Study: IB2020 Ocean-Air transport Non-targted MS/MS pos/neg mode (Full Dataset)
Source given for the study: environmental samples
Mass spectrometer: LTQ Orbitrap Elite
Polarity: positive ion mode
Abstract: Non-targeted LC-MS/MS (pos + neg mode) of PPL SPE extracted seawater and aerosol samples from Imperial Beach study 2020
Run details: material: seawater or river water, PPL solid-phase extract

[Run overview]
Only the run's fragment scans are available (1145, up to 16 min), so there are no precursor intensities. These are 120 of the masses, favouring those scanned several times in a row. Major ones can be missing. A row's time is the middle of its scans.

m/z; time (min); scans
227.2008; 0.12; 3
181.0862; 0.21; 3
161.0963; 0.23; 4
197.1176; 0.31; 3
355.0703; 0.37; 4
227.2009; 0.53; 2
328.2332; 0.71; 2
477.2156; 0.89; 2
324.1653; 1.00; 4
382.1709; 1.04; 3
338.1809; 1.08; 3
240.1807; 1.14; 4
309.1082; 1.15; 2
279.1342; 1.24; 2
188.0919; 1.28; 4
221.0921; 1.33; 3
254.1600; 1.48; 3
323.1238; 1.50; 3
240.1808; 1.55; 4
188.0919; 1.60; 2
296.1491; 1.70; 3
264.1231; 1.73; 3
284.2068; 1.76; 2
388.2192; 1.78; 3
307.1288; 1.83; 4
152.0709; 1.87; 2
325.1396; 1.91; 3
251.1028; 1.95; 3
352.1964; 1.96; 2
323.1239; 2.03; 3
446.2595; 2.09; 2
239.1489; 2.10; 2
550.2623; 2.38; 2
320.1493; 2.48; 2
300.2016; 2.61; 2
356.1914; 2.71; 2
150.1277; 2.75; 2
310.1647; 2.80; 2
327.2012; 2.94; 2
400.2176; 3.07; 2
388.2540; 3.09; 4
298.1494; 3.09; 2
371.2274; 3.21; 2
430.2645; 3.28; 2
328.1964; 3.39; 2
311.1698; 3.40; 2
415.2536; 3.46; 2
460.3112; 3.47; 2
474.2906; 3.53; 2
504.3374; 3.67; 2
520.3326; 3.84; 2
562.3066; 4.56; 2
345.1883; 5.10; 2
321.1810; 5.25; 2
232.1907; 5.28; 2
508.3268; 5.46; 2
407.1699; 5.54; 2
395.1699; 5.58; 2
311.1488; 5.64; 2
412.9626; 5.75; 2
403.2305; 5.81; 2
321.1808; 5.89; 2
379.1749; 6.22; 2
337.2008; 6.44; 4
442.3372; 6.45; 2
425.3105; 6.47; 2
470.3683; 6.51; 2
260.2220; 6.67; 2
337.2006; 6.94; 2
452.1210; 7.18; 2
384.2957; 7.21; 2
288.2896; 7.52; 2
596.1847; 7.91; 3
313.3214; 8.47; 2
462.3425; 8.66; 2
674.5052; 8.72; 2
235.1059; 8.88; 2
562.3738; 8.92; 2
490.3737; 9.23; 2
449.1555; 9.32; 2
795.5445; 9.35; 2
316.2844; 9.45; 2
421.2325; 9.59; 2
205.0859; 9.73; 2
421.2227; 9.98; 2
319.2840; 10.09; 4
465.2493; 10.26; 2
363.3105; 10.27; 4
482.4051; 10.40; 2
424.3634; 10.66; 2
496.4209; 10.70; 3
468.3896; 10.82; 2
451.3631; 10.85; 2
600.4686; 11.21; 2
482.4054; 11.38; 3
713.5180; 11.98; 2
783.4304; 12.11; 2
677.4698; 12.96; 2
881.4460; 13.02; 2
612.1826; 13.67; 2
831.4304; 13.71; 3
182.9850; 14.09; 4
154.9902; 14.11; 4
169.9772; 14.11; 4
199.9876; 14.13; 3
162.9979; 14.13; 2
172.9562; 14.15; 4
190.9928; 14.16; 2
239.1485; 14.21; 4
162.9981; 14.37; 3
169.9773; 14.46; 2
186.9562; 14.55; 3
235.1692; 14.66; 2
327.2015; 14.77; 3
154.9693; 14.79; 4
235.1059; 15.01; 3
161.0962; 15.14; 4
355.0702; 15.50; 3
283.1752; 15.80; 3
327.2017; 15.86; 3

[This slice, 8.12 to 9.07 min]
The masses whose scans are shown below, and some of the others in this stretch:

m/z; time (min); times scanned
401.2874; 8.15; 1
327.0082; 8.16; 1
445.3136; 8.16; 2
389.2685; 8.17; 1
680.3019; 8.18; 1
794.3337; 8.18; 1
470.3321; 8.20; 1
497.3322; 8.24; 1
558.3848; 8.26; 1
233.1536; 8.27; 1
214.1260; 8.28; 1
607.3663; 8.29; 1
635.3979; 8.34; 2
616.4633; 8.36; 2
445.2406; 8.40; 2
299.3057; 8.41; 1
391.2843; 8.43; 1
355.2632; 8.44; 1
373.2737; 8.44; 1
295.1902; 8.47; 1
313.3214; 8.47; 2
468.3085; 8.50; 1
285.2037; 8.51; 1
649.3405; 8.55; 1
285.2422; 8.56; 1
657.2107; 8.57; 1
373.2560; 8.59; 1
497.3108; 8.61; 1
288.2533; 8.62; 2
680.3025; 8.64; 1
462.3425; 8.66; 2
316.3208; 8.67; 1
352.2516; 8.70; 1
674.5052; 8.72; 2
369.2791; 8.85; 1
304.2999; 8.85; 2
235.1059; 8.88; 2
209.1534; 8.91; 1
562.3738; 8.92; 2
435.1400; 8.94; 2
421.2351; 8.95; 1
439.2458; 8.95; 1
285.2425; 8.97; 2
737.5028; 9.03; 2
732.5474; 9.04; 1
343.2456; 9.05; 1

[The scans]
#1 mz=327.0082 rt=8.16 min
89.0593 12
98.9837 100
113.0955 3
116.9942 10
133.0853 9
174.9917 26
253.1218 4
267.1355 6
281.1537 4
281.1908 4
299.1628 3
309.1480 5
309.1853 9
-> Ion C9H19Cl3O4P+, likely [M+H]+ of C9H18Cl3O4P; structure open. This scan alone may not settle the call. Estimated probability 0.76.
Possible structures for C9H18Cl3O4P [M+H]+ (probability):
- Tris(1-chloro-2-propyl)phosphate, CC(CCl)OP(=O)(OC(C)CCl)OC(C)CCl, p=0.17
- Tris(2-chloropropyl) phosphate, CC(Cl)COP(=O)(OCC(C)Cl)OCC(C)Cl, p=0.09
- something else, p=0.74

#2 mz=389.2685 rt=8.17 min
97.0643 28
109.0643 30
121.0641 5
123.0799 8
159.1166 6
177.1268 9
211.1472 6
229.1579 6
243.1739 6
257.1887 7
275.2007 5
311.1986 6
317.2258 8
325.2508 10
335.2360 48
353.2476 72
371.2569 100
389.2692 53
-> [M+H]+ of C24H36O4; a weak lead is 12beta-Hydroxy-3-oxochol-4-en-24-oic Acid, CC(CCC(=O)O)C1CCC2C3CCC4=CC(=O)CCC4(C)C3CC(O)C12C or something close to it. Estimated probability 0.51. Likely class: Steroids and steroid derivatives.
Possible structures for C24H36O4 [M+H]+ (probability):
- 12beta-Hydroxy-3-oxochol-4-en-24-oic Acid, CC(CCC(=O)O)C1CCC2C3CCC4=CC(=O)CCC4(C)C3CC(O)C12C, p=0.34
- 6beta-Hydroxy-3-oxochol-4-en-24-oic Acid, CC(CCC(=O)O)C1CCC2C3CC(O)C4=CC(=O)CCC4(C)C3CCC12C, p=0.05
- something else, p=0.61
Fragment ions:
- 389.2692: C24H37O4+ precursor
- 371.2569: C24H35O3+ (H2O lost)
- 335.2360: C24H31O+ (3 H2O lost)
- 325.2508: C23H33O+ (CH2O2 + H2O lost)
- 317.2258: C24H29+
- 311.1986: C21H27O2+
- 257.1887: C18H25O+ (C6H12O3 lost)
- 243.1739: C17H23O+ (C7H14O3 lost)
- 229.1579: C16H21O+ (C8H16O3 lost)
- 211.1472: C16H19+ (C8H18O4 lost)
- 177.1268: C12H17O+
- 159.1166: C12H15+
- 123.0799: C8H11O+
- 121.0641: C8H9O+
- 109.0643: C7H9O+
- 97.0643: C6H9O+

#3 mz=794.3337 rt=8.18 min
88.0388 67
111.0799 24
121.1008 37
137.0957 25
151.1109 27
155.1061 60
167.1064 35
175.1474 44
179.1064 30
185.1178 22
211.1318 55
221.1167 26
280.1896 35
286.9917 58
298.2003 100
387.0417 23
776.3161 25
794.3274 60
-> Small ions: 167.1064 C10H15O2+, 155.1061 C9H15O2+, 151.1109 C10H15O+, 137.0957 C9H13O+, 121.1008 C9H13+, 111.0799 C7H11O+, 88.0388 C3H6NO2+. No formula scored well. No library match.

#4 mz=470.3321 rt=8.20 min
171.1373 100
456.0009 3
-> Tentative composition C22H48NO9+. This ion alone may not settle the call. Estimated probability 0.80.
Fragment ions:
- 171.1373: C10H19O2+

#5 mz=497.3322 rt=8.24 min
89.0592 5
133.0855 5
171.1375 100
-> Tentative composition C24H49O10+. Estimated probability 0.81.
Fragment ions:
- 171.1375: C10H19O2+
- 133.0855: C6H13O3+
- 89.0592: C4H9O2+

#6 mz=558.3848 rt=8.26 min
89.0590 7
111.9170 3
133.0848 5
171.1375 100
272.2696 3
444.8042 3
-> Ion C26H56NO11+, likely [M+NH4]+ of C26H52O11; structure open. Estimated probability 0.92. Likely class: Fatty Acyls. This scan alone may not settle the call.
Possible structures for C26H52O11 [M+NH4]+ (probability):
- COC(=O)CCCCCCCCOCCOCCOCCOCCOCCOCCOCCOCCO (in silico), p=0.14
- something else, p=0.86
Fragment ions:
- 171.1375: C10H19O2+
- 133.0848: C6H13O3+
- 89.0590: C4H9O2+

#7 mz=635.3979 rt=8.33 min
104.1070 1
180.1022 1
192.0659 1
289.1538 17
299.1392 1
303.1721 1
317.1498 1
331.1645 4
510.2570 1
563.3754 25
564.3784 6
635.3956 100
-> Tentative composition C30H60NaO12+.

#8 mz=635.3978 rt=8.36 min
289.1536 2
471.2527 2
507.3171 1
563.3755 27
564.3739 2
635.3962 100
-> Tentative composition C30H60NaO12+. Estimated probability 0.54.
Possible structures for C30H60O12 [M+Na]+ (probability):
- CCCCCCCCCOCCOCCOCCOCCOCCOCCOCCOCCOCCOCCC(=O)O (in silico), p=0.15
- something else, p=0.85

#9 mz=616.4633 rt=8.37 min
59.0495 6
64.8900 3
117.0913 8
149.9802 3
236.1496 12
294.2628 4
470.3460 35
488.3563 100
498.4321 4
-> The ion is C30H66NO11+. This scan alone may not settle the call.

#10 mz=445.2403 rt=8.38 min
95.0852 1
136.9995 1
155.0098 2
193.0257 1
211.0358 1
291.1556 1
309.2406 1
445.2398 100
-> Ion C20H38NaO9+, likely [M+Na]+ of C20H38O9; structure open. This ion alone may not settle the call. Estimated probability 0.70.
Fragment ions:
- 445.2398: C20H38NaO9+ precursor
- 309.2406: C19H33O3+
- 95.0852: C7H11+

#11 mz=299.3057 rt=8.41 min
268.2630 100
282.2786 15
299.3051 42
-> [M+H]+ of C18H38N2O; a weak lead is N-[3-(methylamino)propyl]tetradecanamide, CCCCCCCCCCCCCC(=O)NCCCNC or something close to it. Estimated probability 0.51.
Fragment ions:
- 299.3051: C18H39N2O+ precursor
- 282.2786: C18H36NO+ (NH3 lost)
- 268.2630: C17H34NO+ (CH5N lost)

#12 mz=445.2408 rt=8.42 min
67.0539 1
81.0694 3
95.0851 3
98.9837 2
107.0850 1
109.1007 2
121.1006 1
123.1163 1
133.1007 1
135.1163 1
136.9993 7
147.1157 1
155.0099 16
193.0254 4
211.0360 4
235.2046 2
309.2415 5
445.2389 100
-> Tentative composition C20H38NaO9+. This ion alone may not settle the call. Estimated probability 0.73.
Fragment ions:
- 445.2389: C20H38NaO9+ precursor
- 309.2415: C19H33O3+
- 235.2046: C16H27O+
- 147.1157: C11H15+
- 135.1163: C10H15+
- 133.1007: C10H13+
- 123.1163: C9H15+
- 121.1006: C9H13+
- 109.1007: C8H13+
- 107.0850: C8H11+
- 95.0851: C7H11+
- 81.0694: C6H9+
- 67.0539: C5H7+

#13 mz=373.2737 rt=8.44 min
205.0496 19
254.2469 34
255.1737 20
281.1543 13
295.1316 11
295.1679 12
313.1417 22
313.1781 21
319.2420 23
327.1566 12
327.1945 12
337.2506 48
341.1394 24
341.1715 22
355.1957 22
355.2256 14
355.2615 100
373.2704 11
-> The ion is C24H37O3+.

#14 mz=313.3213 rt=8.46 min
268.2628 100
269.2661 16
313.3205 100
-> [M+H]+ of C19H40N2O; a weak lead is N-[3-(dimethylamino)propyl]tetradecanamide, CCCCCCCCCCCCCC(=O)NCCCN(C)C or something close to it. Estimated probability 0.68.
Fragment ions:
- 313.3205: C19H41N2O+ precursor
- 268.2628: C17H34NO+ (C2H7N lost)

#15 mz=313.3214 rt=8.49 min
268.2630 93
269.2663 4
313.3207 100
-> Ion C19H41N2O+, likely [M+H]+ of C19H40N2O; structure open. Estimated probability 0.90.
Possible structures for C19H40N2O [M+H]+ (probability):
- N-[3-(dimethylamino)propyl]tetradecanamide, CCCCCCCCCCCCCC(=O)NCCCN(C)C, p=0.40
- N-[2-(dimethylamino)ethyl]pentadecanamide, CCCCCCCCCCCCCCC(=O)NCCN(C)C, p=0.07
- N-[3-(dimethylamino)propyl]-2-hexyloctanamide, CCCCCCC(CCCCCC)C(=O)NCCCN(C)C, p=0.04
- something else, p=0.49
Fragment ions:
- 313.3207: C19H41N2O+ precursor
- 268.2630: C17H34NO+ (C2H7N lost)

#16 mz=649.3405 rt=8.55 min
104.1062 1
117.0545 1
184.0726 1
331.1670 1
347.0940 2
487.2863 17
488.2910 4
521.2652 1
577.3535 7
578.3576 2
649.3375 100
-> Ion C29H54NaO14+, likely [M+Na]+ of C29H54O14; structure open. Estimated probability 0.97. Likely class: Glycerolipids.
Fragment ions:
- 649.3375: C29H54NaO14+ precursor
- 577.3535: C27H54NaO11+ (C2O3 lost)
- 487.2863: C23H44NaO9+ (C6H10O5 lost)
- 347.0940: C12H20NaO10+

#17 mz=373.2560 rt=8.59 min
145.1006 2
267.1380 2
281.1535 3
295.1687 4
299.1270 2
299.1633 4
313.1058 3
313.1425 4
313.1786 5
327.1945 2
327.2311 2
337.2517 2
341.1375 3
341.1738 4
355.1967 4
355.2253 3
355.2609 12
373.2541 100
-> The ion is C18H38NaO6+. This ion alone may not settle the call.

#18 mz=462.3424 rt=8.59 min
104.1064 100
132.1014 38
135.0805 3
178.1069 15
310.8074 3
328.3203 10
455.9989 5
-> [M+H]+ of C24H47NO7; a weak lead is LDGCC 14:0, CCCCCCCCCCCCCC(=O)OCC(O)COC(OCC[N+](C)(C)C)C(=O)[O-] or something close to it. Estimated probability 0.61.
Fragment ions:
- 328.3203: C20H42NO2+ (C4H6O5 lost)
- 178.1069: C7H16NO4+
- 132.1014: C6H14NO2+
- 104.1064: C5H14NO+

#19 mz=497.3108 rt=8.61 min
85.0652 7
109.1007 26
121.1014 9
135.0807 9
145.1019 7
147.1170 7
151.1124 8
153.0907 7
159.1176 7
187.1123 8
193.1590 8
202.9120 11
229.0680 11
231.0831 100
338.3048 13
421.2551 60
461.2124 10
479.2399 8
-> Tentative composition C27H45O8+. This scan alone may not settle the call.

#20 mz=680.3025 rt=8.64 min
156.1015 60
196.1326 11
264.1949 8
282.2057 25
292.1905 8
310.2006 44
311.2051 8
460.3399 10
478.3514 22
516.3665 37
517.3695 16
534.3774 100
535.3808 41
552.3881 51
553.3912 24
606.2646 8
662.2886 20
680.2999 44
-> Losses from the precursor: H2O to 662.2886. Small ions: 156.1015 C8H14NO2+. No formula scored well. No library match.

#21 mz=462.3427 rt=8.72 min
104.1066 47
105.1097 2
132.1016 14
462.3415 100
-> [M+H]+ of C24H47NO7; a weak lead is LDGCC 14:0, CCCCCCCCCCCCCC(=O)OCC(O)COC(OCC[N+](C)(C)C)C(=O)[O-] or something close to it. Estimated probability 0.63.
Fragment ions:
- 462.3415: C24H48NO7+ precursor
- 132.1016: C6H14NO2+
- 104.1066: C5H14NO+

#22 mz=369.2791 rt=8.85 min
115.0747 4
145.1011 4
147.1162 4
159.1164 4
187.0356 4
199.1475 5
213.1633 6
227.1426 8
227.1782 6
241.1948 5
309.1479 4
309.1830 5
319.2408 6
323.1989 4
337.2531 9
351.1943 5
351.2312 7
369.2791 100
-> Ion C25H37O2+, likely [M+H-2H2O]+ of C25H40O4; structure open. Estimated probability 0.88. Likely class: Steroids and steroid derivatives.
Fragment ions:
- 369.2791: C25H37O2+ precursor
- 319.2408: C24H31+
- 241.1948: C18H25+ (C7H12O2 lost)
- 227.1782: C17H23+ (C8H14O2 lost)
- 227.1426: C16H19O+ (C9H18O lost)
- 213.1633: C16H21+ (C9H16O2 lost)
- 199.1475: C15H19+ (C10H18O2 lost)
- 159.1164: C12H15+
- 147.1162: C11H15+
- 145.1011: C11H13+
- 115.0747: C6H11O2+

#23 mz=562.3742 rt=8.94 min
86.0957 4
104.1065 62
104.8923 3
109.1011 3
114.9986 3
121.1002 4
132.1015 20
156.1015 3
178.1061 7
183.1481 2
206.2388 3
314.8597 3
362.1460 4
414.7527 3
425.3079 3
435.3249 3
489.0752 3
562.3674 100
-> Small ions: 132.1015 C6H14NO2+, 104.1065 C5H14NO+, 86.0957 C5H12N+. Commonly read as 104.1065 (choline), though other structures fit. No formula scored well. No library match.

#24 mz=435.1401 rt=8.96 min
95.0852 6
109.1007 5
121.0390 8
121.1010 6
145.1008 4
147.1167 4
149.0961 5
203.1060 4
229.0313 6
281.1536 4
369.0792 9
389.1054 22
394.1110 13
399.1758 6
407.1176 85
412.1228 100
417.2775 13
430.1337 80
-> Small ions: 121.1010 C9H13+, 95.0852 C7H11+. No formula scored well. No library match.

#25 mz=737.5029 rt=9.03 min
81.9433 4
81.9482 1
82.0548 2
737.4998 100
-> The ion is C36H74NaO13+. This ion alone may not settle the call.

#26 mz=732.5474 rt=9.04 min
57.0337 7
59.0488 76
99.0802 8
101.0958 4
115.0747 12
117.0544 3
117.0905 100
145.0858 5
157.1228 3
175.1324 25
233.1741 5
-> PPG (12), CC(O)COC(C)COC(C)COC(C)COC(C)COC(C)COC(C)COC(C)COC(C)COC(C)COC(C)COC(C)CO; C36H74O13, [M+NH4]+. No standard was run. Estimated probability 0.93. Likely class: Organooxygen compounds.
Possible structures for C36H74O13 [M+NH4]+ (probability):
- PPG (12), CC(O)COC(C)COC(C)COC(C)COC(C)COC(C)COC(C)COC(C)COC(C)COC(C)COC(C)COC(C)CO, p=0.93
- something else, p=0.07
Fragment ions:
- 233.1741: C12H25O4+
- 175.1324: C9H19O3+
- 145.0858: C7H13O3+
- 117.0905: C6H13O2+
- 115.0747: C6H11O2+
- 99.0802: C6H11O+
- 59.0488: C3H7O+
- 57.0337: C3H5O+

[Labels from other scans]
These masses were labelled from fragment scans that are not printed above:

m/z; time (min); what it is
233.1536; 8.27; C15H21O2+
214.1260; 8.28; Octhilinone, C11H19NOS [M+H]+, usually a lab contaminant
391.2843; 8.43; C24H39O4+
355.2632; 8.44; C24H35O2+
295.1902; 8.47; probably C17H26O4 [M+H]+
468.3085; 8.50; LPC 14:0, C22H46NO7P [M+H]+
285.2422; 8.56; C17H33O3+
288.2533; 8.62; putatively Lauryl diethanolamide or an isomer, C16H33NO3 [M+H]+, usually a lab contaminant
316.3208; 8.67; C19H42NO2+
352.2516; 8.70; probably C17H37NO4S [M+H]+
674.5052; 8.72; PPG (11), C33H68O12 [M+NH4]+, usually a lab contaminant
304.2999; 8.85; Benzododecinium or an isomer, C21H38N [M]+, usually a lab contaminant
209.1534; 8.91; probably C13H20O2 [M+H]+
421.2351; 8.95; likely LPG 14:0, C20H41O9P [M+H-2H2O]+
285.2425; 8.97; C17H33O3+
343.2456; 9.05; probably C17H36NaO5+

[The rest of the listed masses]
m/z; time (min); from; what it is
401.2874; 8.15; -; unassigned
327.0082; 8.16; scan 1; probably C9H18Cl3O4P [M+H]+
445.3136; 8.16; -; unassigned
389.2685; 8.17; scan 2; tentatively 12beta-Hydroxy-3-oxochol-4-en-24-oic Acid or an isomer, C24H36O4 [M+H]+
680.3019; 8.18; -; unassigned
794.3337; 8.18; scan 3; unassigned
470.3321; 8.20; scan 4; tentatively C22H48NO9+
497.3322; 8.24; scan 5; tentatively C24H49O10+
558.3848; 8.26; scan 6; probably C26H52O11 [M+NH4]+
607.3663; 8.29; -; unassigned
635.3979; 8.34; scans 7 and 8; tentatively C30H60NaO12+
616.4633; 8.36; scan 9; probably C30H66NO11+
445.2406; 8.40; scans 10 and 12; probably C20H38O9 [M+Na]+
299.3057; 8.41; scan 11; tentatively N-[3-(methylamino)propyl]tetradecanamide or an isomer, C18H38N2O [M+H]+, usually a lab contaminant
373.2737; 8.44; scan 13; probably C24H37O3+
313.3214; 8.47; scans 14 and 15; tentatively N-[3-(dimethylamino)propyl]tetradecanamide or an isomer, C19H40N2O [M+H]+, usually a lab contaminant
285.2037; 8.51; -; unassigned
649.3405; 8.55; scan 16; probably C29H54O14 [M+Na]+
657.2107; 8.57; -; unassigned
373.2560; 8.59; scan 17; probably C18H38NaO6+
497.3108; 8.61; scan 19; tentatively C27H45O8+
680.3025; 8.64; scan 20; unassigned
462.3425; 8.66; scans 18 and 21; tentatively LDGCC 14:0 or an isomer, C24H47NO7 [M+H]+
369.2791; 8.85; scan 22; probably C25H40O4 [M+H-2H2O]+
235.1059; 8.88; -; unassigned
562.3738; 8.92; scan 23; unassigned
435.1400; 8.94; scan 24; unassigned
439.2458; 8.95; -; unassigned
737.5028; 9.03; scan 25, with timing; probably [M+Na]+ of the molecule that gives 732.5474 (PPG (12)), usually a lab contaminant
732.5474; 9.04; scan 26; PPG (12), C36H74O13 [M+NH4]+, usually a lab contaminant

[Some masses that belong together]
- At 9.04 min, 2 masses probably come from one molecule, PPG (12) (C36H74O13), usually a lab contaminant: 732.5474 [M+NH4]+ and 737.5028 [M+Na]+.